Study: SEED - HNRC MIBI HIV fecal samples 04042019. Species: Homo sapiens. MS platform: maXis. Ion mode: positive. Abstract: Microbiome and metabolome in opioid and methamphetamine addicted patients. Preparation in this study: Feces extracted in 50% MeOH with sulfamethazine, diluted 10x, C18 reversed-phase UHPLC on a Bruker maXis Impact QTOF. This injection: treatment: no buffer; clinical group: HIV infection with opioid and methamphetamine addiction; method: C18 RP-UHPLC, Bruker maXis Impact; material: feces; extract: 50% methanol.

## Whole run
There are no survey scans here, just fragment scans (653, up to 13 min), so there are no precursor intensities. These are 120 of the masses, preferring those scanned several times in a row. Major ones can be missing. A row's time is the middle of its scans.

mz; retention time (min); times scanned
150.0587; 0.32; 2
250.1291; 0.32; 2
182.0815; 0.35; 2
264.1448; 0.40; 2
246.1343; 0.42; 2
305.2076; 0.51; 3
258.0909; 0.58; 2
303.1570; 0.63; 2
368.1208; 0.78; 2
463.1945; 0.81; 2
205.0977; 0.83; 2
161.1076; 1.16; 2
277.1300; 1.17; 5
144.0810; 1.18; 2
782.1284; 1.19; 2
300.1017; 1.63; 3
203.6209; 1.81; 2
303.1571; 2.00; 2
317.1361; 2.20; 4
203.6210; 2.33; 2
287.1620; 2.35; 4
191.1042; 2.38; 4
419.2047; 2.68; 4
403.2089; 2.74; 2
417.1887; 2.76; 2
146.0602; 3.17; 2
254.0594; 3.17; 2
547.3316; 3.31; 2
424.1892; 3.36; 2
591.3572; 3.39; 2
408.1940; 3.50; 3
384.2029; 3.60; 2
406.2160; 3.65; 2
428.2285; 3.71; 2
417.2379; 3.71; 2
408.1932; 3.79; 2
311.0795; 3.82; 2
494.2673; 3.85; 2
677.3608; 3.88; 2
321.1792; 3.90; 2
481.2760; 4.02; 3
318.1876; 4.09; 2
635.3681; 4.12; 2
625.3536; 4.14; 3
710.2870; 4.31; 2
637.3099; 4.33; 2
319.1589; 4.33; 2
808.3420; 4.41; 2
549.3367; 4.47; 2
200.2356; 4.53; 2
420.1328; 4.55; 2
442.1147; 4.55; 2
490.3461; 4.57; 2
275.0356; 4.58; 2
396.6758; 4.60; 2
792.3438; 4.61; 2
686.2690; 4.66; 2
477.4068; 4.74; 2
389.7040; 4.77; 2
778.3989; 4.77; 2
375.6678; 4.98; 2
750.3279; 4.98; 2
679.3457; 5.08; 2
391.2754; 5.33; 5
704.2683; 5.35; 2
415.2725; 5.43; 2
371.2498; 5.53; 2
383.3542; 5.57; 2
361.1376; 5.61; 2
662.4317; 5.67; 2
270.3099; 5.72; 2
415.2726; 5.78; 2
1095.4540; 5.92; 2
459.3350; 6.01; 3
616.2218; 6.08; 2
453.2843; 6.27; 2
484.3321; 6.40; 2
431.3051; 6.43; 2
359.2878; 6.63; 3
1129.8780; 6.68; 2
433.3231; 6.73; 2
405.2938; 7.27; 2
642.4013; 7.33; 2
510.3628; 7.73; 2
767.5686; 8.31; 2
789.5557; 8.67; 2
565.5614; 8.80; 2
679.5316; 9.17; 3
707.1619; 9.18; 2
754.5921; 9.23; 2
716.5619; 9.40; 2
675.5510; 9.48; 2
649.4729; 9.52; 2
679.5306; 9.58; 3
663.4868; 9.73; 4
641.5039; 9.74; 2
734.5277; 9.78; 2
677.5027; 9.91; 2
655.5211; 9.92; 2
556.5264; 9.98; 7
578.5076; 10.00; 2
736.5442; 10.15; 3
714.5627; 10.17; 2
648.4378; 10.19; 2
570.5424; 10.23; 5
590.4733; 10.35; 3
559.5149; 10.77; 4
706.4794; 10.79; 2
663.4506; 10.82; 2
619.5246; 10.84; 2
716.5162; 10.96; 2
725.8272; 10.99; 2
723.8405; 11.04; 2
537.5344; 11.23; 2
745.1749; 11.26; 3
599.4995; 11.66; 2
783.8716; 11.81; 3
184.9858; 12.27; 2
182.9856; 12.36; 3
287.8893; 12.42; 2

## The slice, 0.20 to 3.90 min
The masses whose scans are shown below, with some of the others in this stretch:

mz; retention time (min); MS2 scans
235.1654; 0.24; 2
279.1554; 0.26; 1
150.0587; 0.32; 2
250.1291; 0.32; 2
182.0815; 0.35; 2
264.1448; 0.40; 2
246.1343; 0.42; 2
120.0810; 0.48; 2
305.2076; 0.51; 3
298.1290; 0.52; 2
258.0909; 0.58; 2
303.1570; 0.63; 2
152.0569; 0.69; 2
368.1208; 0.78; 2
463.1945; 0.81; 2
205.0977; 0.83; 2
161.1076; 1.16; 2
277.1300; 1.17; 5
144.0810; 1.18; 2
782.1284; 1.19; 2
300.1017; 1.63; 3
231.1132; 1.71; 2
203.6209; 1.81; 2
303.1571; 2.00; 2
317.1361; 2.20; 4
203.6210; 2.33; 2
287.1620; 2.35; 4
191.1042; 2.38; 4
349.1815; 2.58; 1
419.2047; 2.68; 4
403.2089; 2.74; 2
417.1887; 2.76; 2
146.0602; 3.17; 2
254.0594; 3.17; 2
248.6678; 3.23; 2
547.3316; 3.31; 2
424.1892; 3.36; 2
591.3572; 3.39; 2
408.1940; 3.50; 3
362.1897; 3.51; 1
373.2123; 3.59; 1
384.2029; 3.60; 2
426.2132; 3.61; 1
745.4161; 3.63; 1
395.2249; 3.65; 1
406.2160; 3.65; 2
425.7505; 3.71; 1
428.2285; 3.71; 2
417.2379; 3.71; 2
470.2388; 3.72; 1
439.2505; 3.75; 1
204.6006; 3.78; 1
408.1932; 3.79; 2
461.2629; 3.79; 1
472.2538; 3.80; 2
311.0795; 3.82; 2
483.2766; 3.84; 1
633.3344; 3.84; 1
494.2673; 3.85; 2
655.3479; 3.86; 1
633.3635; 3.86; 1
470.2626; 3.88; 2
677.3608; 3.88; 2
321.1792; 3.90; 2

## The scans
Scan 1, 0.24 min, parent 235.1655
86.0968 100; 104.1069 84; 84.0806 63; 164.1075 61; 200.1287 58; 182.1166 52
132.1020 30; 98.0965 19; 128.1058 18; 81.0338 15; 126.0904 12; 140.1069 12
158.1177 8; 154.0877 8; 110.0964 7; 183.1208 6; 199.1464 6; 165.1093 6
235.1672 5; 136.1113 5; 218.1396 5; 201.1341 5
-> Ion C10H23N2O4+, likely [M+H]+ of C10H22N2O4; structure open. This scan alone may not settle the call. (p = 0.90).
Assigned peaks: m/z 81.0338 C5H5O+ | m/z 84.0806 C5H10N+ | m/z 86.0968 C5H12N+ | m/z 98.0965 C6H12N+ | m/z 104.1069 C5H14NO+ | m/z 110.0964 C7H12N+ | m/z 126.0904 C7H12NO+ | m/z 128.1058 C7H14NO+ | m/z 132.1020 C6H14NO2+ | m/z 136.1113 C9H14N+ | m/z 140.1069 C8H14NO+ | m/z 158.1177 C8H16NO2+ | m/z 164.1075 C10H14NO+ | m/z 182.1166 C10H16NO2+ | m/z 200.1287 C10H18NO3+ | m/z 218.1396 C10H20NO4+ | m/z 235.1672 C10H23N2O4+ (precursor)
Structure candidates for C10H22N2O4 [M+H]+, most likely first: 1-(5-aminopentylamino)-3,4,5-trihydroxypentan-2-one, NCCCCCNCC(=O)C(O)C(O)CO (35%) | NCCCCCNCC1OC(O)C(O)C1O (in silico) (3%) | none of these (62%)

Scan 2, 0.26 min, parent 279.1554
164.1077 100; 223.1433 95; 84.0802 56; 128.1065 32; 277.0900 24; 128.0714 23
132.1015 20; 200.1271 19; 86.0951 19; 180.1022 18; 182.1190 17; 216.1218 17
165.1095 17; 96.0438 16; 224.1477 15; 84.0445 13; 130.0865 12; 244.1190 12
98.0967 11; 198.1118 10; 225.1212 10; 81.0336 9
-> Tentative composition C11H23N2O6+. (p = 0.53).
Assigned peaks: m/z 81.0336 C5H5O+ | m/z 84.0445 C4H6NO+ | m/z 84.0802 C5H10N+ | m/z 86.0951 C5H12N+ | m/z 96.0438 C5H6NO+ | m/z 98.0967 C6H12N+ | m/z 128.0714 C6H10NO2+ | m/z 128.1065 C7H14NO+ | m/z 130.0865 C6H12NO2+ | m/z 132.1015 C6H14NO2+ | m/z 164.1077 C10H14NO+ | m/z 180.1022 C10H14NO2+ | m/z 182.1190 C10H16NO2+ | m/z 198.1118 C10H16NO3+ | m/z 200.1271 C10H18NO3+ | m/z 216.1218 C10H18NO4+ | m/z 244.1190 C11H18NO5+

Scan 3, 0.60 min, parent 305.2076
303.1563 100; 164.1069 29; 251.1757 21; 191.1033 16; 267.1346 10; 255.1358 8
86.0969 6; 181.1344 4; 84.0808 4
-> Losses from the precursor: 3 H2O to 251.1757. Fragments with one fitting formula: 86.0969 C5H12N+. No confident formula. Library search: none.

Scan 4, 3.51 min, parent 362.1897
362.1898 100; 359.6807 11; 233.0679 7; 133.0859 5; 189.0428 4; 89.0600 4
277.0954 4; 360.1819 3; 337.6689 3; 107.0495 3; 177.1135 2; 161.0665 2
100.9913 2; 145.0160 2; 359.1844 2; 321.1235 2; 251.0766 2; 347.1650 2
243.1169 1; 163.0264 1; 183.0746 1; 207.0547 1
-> Fragments with one fitting formula: 89.0600 C4H9O2+. Commonly read as 89.0600 (polyethylene glycol unit), though other structures fit. No confident formula. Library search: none.

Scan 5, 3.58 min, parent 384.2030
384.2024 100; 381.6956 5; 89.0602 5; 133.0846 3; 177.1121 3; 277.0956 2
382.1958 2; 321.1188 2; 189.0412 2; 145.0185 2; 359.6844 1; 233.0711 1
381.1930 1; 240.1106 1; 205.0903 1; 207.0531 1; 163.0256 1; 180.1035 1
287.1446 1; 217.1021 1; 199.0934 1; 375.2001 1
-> Tentative composition C23H27N3NaO+. This scan alone may not settle the call.

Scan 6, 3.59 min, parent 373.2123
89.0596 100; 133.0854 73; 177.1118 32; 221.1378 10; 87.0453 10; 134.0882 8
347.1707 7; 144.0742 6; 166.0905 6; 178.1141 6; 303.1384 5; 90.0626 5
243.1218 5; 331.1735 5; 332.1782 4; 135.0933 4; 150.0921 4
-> Reads as magnesium adduct ion (MgC17H35NO4S+). (p = 0.54)

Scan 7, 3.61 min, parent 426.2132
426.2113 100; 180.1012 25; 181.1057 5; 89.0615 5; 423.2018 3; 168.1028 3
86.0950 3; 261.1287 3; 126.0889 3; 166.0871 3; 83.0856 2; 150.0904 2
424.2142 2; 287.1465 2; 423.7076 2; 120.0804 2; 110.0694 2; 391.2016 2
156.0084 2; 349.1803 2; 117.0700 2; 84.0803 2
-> Ion C22H28N5O4+, likely [M+H]+ of C22H27N5O4; structure open. This scan alone may not settle the call. (p = 0.70).
Assigned peaks: m/z 83.0856 C6H11+ | m/z 84.0803 C5H10N+ | m/z 117.0700 C9H9+ | m/z 120.0804 C8H10N+ | m/z 150.0904 C9H12NO+ | m/z 166.0871 C9H12NO2+ | m/z 168.1028 C9H14NO2+ | m/z 180.1012 C10H14NO2+ | m/z 261.1287 C19H17O+ | m/z 426.2113 C22H28N5O4+ (precursor)

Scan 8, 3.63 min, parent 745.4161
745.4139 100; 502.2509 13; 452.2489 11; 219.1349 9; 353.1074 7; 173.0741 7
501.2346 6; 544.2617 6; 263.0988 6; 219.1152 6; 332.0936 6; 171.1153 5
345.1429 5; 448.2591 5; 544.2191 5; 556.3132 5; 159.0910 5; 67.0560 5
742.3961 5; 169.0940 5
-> Tentative composition C32H66NaO17+. This scan alone may not settle the call.

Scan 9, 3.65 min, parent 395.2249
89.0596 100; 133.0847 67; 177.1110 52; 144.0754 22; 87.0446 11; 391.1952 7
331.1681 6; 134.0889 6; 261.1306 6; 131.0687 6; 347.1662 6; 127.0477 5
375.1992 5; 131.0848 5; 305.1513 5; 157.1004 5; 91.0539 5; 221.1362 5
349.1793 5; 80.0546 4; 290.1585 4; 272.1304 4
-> Reads as magnesium adduct ion (MgC18H33N3O5+). (p = 0.52)

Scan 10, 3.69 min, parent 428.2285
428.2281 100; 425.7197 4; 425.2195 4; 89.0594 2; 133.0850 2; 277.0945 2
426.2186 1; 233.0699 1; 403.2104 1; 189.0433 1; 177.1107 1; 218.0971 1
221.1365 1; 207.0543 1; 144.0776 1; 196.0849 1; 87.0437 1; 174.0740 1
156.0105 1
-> Fragments with one fitting formula: 89.0594 C4H9O2+, 87.0437 C4H7O2+. Commonly read as 89.0594 (polyethylene glycol unit), though other structures fit. No confident formula. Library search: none.

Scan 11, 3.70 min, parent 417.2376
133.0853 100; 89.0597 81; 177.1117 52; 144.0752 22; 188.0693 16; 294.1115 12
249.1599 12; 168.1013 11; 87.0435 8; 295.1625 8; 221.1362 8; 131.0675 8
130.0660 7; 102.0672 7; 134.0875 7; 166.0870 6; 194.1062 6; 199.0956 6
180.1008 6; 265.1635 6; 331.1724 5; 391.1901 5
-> Reads as magnesium adduct ion (MgC13H37N4O9+). (p = 0.59)

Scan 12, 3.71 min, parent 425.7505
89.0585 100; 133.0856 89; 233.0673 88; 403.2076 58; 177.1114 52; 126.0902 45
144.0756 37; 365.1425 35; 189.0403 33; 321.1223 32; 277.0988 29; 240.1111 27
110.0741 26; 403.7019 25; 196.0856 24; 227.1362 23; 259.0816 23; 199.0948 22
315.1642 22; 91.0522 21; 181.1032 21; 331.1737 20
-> Fragments with one fitting formula: 144.0756 C5H10N3O2+, 89.0585 C4H9O2+. Commonly read as 89.0585 (polyethylene glycol unit), though other structures fit. No confident formula. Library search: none.

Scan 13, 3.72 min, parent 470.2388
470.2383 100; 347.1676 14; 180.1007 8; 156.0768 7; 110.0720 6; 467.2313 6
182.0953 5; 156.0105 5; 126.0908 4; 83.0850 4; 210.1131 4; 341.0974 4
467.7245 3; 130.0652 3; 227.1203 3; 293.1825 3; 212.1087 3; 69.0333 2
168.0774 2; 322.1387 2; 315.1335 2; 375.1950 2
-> Fragments with one fitting formula: 130.0652 C9H8N+, 83.0850 C6H11+. Commonly read as 130.0652 (indole methylene), though other structures fit. No confident formula. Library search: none.

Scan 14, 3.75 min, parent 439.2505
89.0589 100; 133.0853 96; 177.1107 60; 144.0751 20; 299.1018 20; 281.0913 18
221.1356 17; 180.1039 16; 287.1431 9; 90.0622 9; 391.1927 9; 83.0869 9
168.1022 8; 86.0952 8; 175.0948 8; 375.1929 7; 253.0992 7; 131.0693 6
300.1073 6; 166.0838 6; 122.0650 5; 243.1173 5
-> Fragments with one fitting formula: 89.0589 C4H9O2+, 86.0952 C5H12N+. Commonly read as 89.0589 (polyethylene glycol unit), though other structures fit. No confident formula. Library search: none.

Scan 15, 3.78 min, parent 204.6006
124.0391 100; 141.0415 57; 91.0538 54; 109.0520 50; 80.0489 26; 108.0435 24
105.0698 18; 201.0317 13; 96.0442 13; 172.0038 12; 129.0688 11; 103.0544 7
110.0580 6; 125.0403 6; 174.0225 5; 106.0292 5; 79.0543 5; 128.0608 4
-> No confident formula. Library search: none.

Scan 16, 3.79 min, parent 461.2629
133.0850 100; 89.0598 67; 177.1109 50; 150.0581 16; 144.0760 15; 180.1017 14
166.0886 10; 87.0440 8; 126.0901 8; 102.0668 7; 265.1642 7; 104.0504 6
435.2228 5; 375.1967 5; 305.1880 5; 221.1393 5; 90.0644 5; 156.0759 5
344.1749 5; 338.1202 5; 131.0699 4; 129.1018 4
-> Fragments with one fitting formula: 144.0760 C5H10N3O2+, 104.0504 C7H6N+, 89.0598 C4H9O2+, 87.0440 C4H7O2+. Commonly read as 89.0598 (polyethylene glycol unit), though other structures fit. No confident formula. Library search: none.

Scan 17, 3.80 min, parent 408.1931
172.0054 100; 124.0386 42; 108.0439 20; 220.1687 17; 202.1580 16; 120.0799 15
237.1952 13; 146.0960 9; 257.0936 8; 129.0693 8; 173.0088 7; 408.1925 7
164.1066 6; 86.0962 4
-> Tentatively CC(C)CN(CC(O)C(N)Cc1ccccc1)S(=O)(=O)c1ccc(N)c(O)c1 or a related isomer (C20H29N3O4S, [M+H]+). (p = 0.51). Class: Benzene and substituted derivatives.
Assigned peaks: m/z 86.0962 C5H12N+ | m/z 108.0439 C6H6NO+ | m/z 120.0799 C8H10N+ | m/z 124.0386 C6H6NO2+ | m/z 129.0693 C10H9+ | m/z 146.0960 C10H12N+ | m/z 164.1066 C10H14NO+ | m/z 172.0054 C6H6NO3S+ | m/z 202.1580 C14H20N+ | m/z 220.1687 C14H22NO+ | m/z 237.1952 C14H25N2O+ | m/z 408.1925 C20H30N3O4S+ (precursor)
Structure candidates for C20H29N3O4S [M+H]+, most likely first: CC(C)CN(CC(O)C(N)Cc1ccccc1)S(=O)(=O)c1ccc(N)c(O)c1 (36%) | CC(C)CN(CC(O)C(N)Cc1ccccc1)S(=O)(=O)c1ccc(O)c(N)c1 (11%) | CC(C)CN(CC(O)C(N)Cc1ccccc1)S(=O)(=O)c1ccc(NO)cc1 (4%) | none of these (49%)

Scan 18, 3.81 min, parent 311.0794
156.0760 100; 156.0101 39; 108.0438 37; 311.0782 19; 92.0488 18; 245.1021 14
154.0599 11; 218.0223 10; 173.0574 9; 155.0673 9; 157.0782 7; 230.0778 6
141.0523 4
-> Likely Sulfadimethoxine, COc1cc(NS(=O)(=O)c2ccc(N)cc2)nc(OC)n1 (C12H14N4O4S, [M+H]+). (p = 0.79). Class: Benzene and substituted derivatives.
Assigned peaks: m/z 92.0488 C6H6N+ from *c1ccc(N)cc1 | m/z 108.0438 C6H6NO+ | m/z 154.0599 C6H8N3O2+ from *Nc1cc(OC)nc(OC)n1 | m/z 156.0760 C6H10N3O2+ from *Nc1cc(OC)nc(OC)n1 | m/z 218.0223 C6H8N3O4S+ from *S(=O)(=O)Nc1cc(OC)nc(OC)n1 | m/z 245.1021 C12H13N4O2+ | m/z 311.0782 C12H15N4O4S+ (precursor)
Structure candidates for C12H14N4O4S [M+H]+, most likely first: Sulfadimethoxine, COc1cc(NS(=O)(=O)c2ccc(N)cc2)nc(OC)n1 (79%) | sulphamoprine, COc1cc(OC)nc(NS(=O)(=O)c2ccc(N)cc2)n1 (9%) | Sulfadoxine, COc1ncnc(NS(=O)(=O)c2ccc(N)cc2)c1OC (5%) | none of these (7%)

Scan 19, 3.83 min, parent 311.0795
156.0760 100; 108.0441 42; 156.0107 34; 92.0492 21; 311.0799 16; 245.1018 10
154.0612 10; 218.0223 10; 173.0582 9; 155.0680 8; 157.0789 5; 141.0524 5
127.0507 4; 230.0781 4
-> Likely Sulfadimethoxine, COc1cc(NS(=O)(=O)c2ccc(N)cc2)nc(OC)n1 (C12H14N4O4S, [M+H]+). (p = 0.79). Class: Benzene and substituted derivatives.
Assigned peaks: m/z 92.0492 C6H6N+ from *c1ccc(N)cc1 | m/z 108.0441 C6H6NO+ | m/z 127.0507 C5H7N2O2+ | m/z 154.0612 C6H8N3O2+ from *Nc1cc(OC)nc(OC)n1 | m/z 156.0107 C6H6NO2S+ from *S(=O)(=O)c1ccc(N)cc1 | m/z 156.0760 C6H10N3O2+ from *Nc1cc(OC)nc(OC)n1 | m/z 218.0223 C6H8N3O4S+ from *S(=O)(=O)Nc1cc(OC)nc(OC)n1 | m/z 245.1018 C12H13N4O2+ | m/z 311.0799 C12H15N4O4S+ (precursor)
Structure candidates for C12H14N4O4S [M+H]+, most likely first: Sulfadimethoxine, COc1cc(NS(=O)(=O)c2ccc(N)cc2)nc(OC)n1 (79%) | sulphamoprine, COc1cc(OC)nc(NS(=O)(=O)c2ccc(N)cc2)n1 (9%) | Sulfadoxine, COc1ncnc(NS(=O)(=O)c2ccc(N)cc2)c1OC (5%) | none of these (7%)

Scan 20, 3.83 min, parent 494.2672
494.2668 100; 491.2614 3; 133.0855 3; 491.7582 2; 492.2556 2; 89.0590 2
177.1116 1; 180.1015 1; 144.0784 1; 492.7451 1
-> Tentative composition C26H37N3NaO5+. This ion alone may not settle the call.

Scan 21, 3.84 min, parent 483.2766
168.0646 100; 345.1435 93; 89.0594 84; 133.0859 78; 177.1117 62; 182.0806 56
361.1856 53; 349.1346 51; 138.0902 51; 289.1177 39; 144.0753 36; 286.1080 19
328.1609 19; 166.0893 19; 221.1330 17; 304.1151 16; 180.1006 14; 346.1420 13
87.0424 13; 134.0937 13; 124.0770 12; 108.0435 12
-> Fragments with one fitting formula: 89.0594 C4H9O2+. Commonly read as 89.0594 (polyethylene glycol unit), though other structures fit. No confident formula. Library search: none.

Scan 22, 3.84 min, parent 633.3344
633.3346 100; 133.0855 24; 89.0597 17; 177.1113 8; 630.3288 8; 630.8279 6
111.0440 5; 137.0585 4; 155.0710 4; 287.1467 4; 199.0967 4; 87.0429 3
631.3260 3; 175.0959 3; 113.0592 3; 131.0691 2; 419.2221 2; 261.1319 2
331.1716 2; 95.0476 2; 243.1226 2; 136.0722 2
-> Fragments with one fitting formula: 89.0597 C4H9O2+, 87.0429 C4H7O2+. Commonly read as 89.0597 (polyethylene glycol unit), though other structures fit. No confident formula. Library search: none.

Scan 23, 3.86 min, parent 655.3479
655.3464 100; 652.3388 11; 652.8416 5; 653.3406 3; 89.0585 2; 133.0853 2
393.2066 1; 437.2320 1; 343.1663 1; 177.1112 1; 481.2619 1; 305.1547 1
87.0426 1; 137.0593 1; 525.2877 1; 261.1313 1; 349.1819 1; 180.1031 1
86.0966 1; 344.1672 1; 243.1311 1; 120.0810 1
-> Fragments with one fitting formula: 89.0585 C4H9O2+, 86.0966 C5H12N+. Commonly read as 89.0585 (polyethylene glycol unit), though other structures fit. No confident formula. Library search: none.

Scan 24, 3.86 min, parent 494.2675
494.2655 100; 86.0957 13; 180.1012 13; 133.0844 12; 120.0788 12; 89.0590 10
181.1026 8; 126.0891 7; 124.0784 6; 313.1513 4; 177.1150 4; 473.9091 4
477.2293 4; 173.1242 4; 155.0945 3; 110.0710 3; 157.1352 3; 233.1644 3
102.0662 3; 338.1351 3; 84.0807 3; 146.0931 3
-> Fragments with one fitting formula: 89.0590 C4H9O2+, 86.0957 C5H12N+, 84.0807 C5H10N+. Commonly read as 89.0590 (polyethylene glycol unit), 86.0957 (leucine or isoleucine immonium), 84.0807 (lysine or pipecolate immonium), though other structures fit. No confident formula. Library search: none.

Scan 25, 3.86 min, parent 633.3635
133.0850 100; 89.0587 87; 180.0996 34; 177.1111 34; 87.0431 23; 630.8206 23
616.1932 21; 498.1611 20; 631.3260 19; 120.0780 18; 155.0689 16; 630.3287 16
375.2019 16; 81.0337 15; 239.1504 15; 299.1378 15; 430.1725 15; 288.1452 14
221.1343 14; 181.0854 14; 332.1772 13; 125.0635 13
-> Fragments with one fitting formula: 89.0587 C4H9O2+, 87.0431 C4H7O2+. Commonly read as 89.0587 (polyethylene glycol unit), though other structures fit. No confident formula. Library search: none.

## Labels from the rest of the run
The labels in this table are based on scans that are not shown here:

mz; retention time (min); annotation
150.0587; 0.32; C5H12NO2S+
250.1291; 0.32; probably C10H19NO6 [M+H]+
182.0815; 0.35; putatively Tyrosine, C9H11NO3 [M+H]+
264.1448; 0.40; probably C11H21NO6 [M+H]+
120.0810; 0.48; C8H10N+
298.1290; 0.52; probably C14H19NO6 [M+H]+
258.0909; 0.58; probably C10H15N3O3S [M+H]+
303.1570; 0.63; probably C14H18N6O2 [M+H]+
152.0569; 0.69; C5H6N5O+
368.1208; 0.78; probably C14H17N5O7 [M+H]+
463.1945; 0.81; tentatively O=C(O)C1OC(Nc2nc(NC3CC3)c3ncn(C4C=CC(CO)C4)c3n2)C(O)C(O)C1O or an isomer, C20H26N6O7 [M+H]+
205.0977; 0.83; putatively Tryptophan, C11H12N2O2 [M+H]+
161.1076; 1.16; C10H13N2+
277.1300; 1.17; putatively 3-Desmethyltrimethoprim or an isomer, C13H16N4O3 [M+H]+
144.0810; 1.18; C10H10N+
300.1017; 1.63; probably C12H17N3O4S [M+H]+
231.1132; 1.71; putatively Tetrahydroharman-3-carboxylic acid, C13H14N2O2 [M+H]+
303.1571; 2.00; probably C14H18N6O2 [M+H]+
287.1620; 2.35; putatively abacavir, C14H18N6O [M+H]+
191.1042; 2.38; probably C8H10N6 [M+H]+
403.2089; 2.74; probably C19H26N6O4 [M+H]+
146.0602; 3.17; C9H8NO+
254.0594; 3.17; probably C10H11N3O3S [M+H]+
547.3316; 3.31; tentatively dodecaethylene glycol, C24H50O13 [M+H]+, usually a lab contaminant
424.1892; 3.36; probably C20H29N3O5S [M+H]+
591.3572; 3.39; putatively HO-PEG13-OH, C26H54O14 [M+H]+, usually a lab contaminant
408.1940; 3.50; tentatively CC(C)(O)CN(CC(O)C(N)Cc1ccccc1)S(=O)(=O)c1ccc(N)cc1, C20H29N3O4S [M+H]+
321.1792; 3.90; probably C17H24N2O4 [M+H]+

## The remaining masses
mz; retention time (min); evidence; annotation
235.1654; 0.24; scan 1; probably C10H22N2O4 [M+H]+
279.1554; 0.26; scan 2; tentatively C11H23N2O6+
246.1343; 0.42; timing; probably [M+H-H2O]+ of the molecule that gives 264.1448 (C11H21NO6)
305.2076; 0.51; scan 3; unknown
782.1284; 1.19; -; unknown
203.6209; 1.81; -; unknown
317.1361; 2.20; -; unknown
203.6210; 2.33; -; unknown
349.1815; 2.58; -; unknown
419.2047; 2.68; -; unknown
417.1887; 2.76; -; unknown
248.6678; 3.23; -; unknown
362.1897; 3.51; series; probably a PEG-type polymer or detergent, one of a series 44.026 Da apart in neutral mass
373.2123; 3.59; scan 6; probably a magnesium adduct ion, in a PEG-type series, so probably a contaminant
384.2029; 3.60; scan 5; tentatively C23H27N3NaO+
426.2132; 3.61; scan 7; probably C22H27N5O4 [M+H]+
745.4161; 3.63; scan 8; tentatively C32H66NaO17+
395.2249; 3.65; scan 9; probably a magnesium adduct ion, in a PEG-type series, so probably a contaminant
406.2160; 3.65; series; probably a PEG-type polymer or detergent, one of a series 44.026 Da apart in neutral mass
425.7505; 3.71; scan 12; unknown
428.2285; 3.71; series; probably a PEG-type polymer or detergent, one of a series 44.026 Da apart in neutral mass
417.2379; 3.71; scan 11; probably a magnesium adduct ion, in a PEG-type series, so probably a contaminant
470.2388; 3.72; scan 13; unknown
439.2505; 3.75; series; probably a PEG-type polymer or detergent, one of a series 44.026 Da apart in neutral mass
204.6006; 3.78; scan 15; unknown
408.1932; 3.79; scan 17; tentatively CC(C)CN(CC(O)C(N)Cc1ccccc1)S(=O)(=O)c1ccc(N)c(O)c1 or an isomer, C20H29N3O4S [M+H]+
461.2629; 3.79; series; probably a PEG-type polymer or detergent, one of a series 44.026 Da apart in neutral mass
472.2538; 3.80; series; probably a PEG-type polymer or detergent, one of a series 44.026 Da apart in neutral mass
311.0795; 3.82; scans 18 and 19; likely Sulfadimethoxine, C12H14N4O4S [M+H]+, often an added standard
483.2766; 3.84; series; probably a PEG-type polymer or detergent, one of a series 44.026 Da apart in neutral mass
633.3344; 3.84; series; probably a PEG-type polymer or detergent, one of a series 44.026 Da apart in neutral mass
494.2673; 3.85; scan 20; tentatively C26H37N3NaO5+
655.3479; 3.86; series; probably a PEG-type polymer or detergent, one of a series 44.026 Da apart in neutral mass
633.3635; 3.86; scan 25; unknown
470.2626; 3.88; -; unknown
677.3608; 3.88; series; probably a PEG-type polymer or detergent, one of a series 44.026 Da apart in neutral mass

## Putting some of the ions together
- At 0.40 min, 2 masses probably come from one molecule, C11H21NO6: 264.1448 [M+H]+ and 246.1343 [M+H-H2O]+.